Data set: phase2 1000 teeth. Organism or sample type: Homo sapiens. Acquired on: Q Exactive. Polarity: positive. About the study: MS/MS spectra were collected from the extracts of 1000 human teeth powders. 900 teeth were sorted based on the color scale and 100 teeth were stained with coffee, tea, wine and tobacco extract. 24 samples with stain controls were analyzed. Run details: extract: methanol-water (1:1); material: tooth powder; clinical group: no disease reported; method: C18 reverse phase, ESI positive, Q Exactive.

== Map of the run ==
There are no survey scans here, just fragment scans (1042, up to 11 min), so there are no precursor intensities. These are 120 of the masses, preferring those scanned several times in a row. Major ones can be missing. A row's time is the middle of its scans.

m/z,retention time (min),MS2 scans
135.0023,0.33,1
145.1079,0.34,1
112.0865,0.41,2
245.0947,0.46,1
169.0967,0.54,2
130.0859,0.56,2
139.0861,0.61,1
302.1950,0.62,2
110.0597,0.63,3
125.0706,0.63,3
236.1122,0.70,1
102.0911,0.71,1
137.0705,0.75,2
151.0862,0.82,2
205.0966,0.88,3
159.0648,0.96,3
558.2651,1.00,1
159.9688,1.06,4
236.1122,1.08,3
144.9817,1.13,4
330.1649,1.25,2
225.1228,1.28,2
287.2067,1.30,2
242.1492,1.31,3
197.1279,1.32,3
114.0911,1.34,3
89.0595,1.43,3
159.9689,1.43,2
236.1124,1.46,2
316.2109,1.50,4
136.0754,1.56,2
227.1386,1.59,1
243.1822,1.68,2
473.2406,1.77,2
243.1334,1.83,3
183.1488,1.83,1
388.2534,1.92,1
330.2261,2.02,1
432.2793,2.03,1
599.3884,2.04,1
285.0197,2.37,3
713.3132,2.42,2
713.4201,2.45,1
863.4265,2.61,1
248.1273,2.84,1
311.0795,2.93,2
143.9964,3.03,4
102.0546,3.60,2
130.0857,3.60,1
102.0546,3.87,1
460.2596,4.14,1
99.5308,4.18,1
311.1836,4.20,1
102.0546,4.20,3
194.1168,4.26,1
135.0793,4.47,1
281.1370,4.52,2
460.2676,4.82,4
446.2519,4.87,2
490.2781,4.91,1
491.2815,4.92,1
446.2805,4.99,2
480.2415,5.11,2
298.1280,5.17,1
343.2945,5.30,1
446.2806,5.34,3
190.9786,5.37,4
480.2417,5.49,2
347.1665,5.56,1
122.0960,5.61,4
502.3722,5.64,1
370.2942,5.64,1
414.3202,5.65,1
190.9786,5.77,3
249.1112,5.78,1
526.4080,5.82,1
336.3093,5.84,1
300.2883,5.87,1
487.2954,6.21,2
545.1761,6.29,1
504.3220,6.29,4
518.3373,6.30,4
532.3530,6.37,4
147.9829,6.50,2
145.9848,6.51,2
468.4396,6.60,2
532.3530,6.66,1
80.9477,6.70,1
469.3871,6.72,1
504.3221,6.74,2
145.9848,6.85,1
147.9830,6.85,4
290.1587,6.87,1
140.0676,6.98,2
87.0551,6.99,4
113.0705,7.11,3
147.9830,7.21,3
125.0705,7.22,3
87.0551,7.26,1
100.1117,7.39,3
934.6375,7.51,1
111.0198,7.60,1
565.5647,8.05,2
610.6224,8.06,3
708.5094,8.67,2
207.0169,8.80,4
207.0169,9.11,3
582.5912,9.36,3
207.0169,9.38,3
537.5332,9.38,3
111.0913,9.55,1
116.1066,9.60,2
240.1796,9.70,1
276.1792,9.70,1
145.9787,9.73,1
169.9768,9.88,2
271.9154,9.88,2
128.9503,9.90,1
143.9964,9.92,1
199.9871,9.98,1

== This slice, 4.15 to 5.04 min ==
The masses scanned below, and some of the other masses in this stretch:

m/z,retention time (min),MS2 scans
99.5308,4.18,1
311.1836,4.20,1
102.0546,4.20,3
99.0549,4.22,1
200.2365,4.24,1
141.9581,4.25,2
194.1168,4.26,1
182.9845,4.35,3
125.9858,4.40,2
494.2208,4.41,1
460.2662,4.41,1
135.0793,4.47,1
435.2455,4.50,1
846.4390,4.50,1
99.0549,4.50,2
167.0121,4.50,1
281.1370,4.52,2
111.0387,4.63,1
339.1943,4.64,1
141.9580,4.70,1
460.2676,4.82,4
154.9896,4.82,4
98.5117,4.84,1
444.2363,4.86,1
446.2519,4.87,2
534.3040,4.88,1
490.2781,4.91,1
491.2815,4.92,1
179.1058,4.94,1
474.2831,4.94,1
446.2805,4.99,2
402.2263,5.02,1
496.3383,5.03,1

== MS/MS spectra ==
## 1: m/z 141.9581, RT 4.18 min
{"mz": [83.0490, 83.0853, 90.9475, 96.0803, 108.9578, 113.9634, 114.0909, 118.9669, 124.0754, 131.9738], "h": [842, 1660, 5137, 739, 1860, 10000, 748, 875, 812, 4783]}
Reads as iron adduct ion (FeC3H4NO2+). (p = 0.97)

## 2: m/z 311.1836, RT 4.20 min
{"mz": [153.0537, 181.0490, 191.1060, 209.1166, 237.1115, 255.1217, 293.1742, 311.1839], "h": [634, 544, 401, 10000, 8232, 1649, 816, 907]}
Likely formula C17H26O5 ([M+H]+, ion C17H27O5+). (p = 0.83).
Assigned peaks: 153.0537 C8H9O3+ (loss of C9H18O2); 181.0490 C9H9O4+ (loss of C8H18O); 191.1060 C12H15O2+ (loss of C5H12O3); 209.1166 C12H17O3+ (loss of C5H10O2); 237.1115 C13H17O4+ (loss of C4H10O); 255.1217 C13H19O5+ (loss of C4H8); 293.1742 C17H25O4+ (loss of H2O); 311.1839 C17H27O5+ precursor

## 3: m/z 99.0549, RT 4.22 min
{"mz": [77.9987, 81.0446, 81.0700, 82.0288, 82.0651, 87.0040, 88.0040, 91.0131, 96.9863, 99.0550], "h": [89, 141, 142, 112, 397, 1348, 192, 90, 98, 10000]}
Likely formula C4H6N2O ([M+H]+, ion C4H7N2O+).

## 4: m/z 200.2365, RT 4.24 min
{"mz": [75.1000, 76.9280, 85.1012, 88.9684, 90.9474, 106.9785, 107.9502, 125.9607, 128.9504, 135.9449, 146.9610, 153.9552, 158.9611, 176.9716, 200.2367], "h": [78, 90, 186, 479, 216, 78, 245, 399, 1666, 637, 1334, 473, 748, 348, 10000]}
Ion formula probably C13H30N+. This spectrum alone may not be enough to confirm it.

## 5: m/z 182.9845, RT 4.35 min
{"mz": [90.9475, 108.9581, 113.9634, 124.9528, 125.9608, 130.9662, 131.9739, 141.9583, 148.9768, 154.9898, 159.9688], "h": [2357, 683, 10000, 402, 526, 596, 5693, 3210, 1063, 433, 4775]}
Reads as iron adduct ion (FeC5H7N2O2+). (p = 0.91)

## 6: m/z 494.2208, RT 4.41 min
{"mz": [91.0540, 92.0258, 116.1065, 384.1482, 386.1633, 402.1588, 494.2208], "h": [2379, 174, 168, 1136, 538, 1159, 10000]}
Small ions: 116.1065 C6H14NO+, 91.0540 C7H7+. Formula candidates: C34H28N3O+, score 0.13.

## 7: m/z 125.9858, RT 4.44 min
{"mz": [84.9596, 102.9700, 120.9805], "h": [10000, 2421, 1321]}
Reads as calcium adduct ion (CaC3H4NO2+). (p = 0.65)

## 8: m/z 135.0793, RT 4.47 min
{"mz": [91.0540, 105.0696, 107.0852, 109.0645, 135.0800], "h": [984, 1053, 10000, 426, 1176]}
Likely formula C9H10O ([M+H]+, ion C9H11O+). (p = 0.88). Likely class: Benzene and substituted derivatives.
Assigned peaks: 91.0540 C7H7+ (loss of C2H4O); 105.0696 C8H9+ (loss of CH2O); 107.0852 C8H11+ (loss of CO); 109.0645 C7H9O+ (loss of C2H2); 135.0800 C9H11O+ precursor
Ranked candidates for C9H10O [M+H]+: 3,4-Dimethylbenzaldehyde, Cc1ccc(C=O)cc1C: 0.15; 2,4-Dimethylbenzaldehyde, Cc1ccc(C=O)c(C)c1: 0.07; 3,5-Dimethylbenzaldehyde, Cc1cc(C)cc(C=O)c1: 0.04; other: 0.74

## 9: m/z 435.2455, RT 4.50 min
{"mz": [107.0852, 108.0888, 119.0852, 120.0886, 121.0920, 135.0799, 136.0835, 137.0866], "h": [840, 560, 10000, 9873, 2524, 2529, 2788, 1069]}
Small ions: 135.0799 C9H11O+, 119.0852 C9H11+, 107.0852 C8H11+.

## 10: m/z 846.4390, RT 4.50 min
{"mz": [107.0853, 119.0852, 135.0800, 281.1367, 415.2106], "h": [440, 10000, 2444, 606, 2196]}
[2M+NH4]+ of C24H30O6; a weak lead is Dimethyldibenzylidene sorbitol, Cc1ccc(C2OC3COC(c4ccc(C)c(C)c4)OC3C(C(O)CO)O2)cc1C or something close to it. Another ion of the same compound would help confirm this. (p = 0.51).
Assigned peaks: 107.0853 C8H11+; 119.0852 C9H11+; 135.0800 C9H11O+; 281.1367 C15H21O5+; 415.2106 C24H31O6+

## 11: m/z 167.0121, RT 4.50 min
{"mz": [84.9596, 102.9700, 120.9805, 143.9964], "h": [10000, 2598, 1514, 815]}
Reads as inorganic or metal-containing ion. (p = 0.80)

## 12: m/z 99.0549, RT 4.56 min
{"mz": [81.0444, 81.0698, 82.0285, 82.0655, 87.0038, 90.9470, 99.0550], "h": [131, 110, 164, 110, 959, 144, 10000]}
Ion formula probably C4H7N2O+.

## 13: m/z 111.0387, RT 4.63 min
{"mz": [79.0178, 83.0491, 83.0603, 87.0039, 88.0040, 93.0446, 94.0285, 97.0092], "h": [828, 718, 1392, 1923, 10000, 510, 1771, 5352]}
No confident match or formula.

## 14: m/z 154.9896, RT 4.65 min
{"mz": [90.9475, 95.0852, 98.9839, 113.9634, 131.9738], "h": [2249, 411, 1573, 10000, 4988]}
Reads as inorganic or metal-containing ion. (p = 0.80)

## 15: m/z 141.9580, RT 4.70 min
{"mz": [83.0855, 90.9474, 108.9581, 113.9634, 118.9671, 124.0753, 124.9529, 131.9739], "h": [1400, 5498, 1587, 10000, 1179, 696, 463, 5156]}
Reads as inorganic or metal-containing ion. (p = 0.80)

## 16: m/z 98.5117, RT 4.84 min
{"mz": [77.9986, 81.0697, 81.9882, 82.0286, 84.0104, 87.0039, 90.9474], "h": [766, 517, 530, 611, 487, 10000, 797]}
Not annotated.

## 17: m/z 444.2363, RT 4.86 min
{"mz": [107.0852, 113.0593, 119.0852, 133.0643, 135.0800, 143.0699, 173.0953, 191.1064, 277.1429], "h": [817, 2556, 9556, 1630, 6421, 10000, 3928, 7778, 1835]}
[M+NH4]+ of C25H30O6; best candidate, uncertain: C=C(C)C(=O)OCC(O)COc1ccc(C(C)(C)c2ccc(OCC3CO3)cc2)cc1. (p = 0.69). Likely class: Benzene and substituted derivatives.
Assigned peaks: 107.0852 C8H11+; 113.0593 C6H9O2+; 119.0852 C9H11+; 133.0643 C9H9O+; 135.0800 C9H11O+; 143.0699 C7H11O3+; 173.0953 C12H13O+; 191.1064 C12H15O2+; 277.1429 C16H21O4+ (loss of C9H13NO2)
Ranked candidates for C25H30O6 [M+NH4]+: C=C(C)C(=O)OCC(O)COc1ccc(C(C)(C)c2ccc(OCC3CO3)cc2)cc1: 0.69; other: 0.31

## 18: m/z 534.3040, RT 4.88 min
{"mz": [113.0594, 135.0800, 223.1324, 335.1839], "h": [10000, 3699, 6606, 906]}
Likely formula C29H40O8 ([M+NH4]+, ion C29H44NO8+). (p = 0.88). Likely class: Benzene and substituted derivatives.
Assigned peaks: 113.0594 C6H9O2+; 135.0800 C9H11O+; 223.1324 C13H19O3+; 335.1839 C19H27O5+ (loss of C10H17NO3)
Ranked candidates for C29H40O8 [M+NH4]+: C=C(C)C(=O)OCCOCCOCCOc1ccc(C(C)(C)c2ccc(OCCOCCO)cc2)cc1 (in silico): 0.15; other: 0.85

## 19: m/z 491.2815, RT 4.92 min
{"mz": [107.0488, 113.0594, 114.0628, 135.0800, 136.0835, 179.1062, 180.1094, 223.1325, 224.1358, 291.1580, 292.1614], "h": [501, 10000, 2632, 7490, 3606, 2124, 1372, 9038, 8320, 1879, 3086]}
Likely formula C27H36O7 ([M+NH4]+, ion C27H40NO7+). (p = 0.91) Likely class: Benzene and substituted derivatives. What was isolated is the M+1 isotope of that ion.

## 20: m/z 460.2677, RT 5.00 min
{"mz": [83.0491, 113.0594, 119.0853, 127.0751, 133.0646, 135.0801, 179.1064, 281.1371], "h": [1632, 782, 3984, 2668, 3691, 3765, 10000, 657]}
Likely formula C26H34O6 ([M+NH4]+, ion C26H38NO6+). This scan alone may not settle the call. (p = 0.76).
Assigned peaks: 83.0491 C5H7O+; 113.0594 C6H9O2+; 119.0853 C9H11+; 127.0751 C7H11O2+; 133.0646 C9H9O+; 135.0801 C9H11O+; 179.1064 C11H15O2+; 281.1371 C15H21O5+ (loss of C11H17NO)

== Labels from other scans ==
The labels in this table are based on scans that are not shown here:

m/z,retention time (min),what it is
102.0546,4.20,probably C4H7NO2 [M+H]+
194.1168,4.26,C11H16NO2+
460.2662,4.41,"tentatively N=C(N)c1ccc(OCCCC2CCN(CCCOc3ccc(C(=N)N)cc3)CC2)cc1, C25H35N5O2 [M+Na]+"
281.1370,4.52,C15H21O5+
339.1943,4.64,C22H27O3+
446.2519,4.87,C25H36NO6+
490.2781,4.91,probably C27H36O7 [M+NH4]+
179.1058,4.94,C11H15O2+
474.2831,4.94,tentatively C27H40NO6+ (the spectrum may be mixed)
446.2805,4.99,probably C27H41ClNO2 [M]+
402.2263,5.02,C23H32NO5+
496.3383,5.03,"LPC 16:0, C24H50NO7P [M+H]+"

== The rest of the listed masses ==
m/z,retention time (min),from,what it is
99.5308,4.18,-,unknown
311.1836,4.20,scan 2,probably C17H26O5 [M+H]+
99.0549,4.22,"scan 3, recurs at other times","probably C4H6N2O [M+H]+ (perhaps background, or a peak's tail)"
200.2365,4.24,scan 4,tentatively C13H30N+
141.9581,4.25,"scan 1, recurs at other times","probably an iron adduct ion (perhaps background, or a peak's tail)"
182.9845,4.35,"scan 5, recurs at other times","probably an iron adduct ion (perhaps background, or a peak's tail)"
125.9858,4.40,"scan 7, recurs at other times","probably a calcium adduct ion (perhaps background, or a peak's tail)"
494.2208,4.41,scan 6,unknown
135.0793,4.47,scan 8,probably C9H10O [M+H]+
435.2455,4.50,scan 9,unknown
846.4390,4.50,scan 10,"tentatively Dimethyldibenzylidene sorbitol or an isomer, C24H30O6 [2M+NH4]+"
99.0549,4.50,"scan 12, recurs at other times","tentatively C4H7N2O+ (perhaps background, or a peak's tail)"
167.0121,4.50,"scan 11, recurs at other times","probably an inorganic or metal-containing ion (perhaps background, or a peak's tail)"
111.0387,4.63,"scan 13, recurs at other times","unknown (perhaps background, or a peak's tail)"
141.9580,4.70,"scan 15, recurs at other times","probably an inorganic or metal-containing ion (perhaps background, or a peak's tail)"
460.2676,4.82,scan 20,probably C26H34O6 [M+NH4]+
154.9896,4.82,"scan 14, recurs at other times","probably an inorganic or metal-containing ion (perhaps background, or a peak's tail)"
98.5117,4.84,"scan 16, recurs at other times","unknown (perhaps background, or a peak's tail)"
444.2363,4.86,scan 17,"tentatively C=C(C)C(=O)OCC(O)COc1ccc(C(C)(C)c2ccc(OCC3CO3)cc2)cc1, C25H30O6 [M+NH4]+"
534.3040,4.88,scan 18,probably C29H40O8 [M+NH4]+
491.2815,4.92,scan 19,perhaps an isotope peak of C27H40NO7+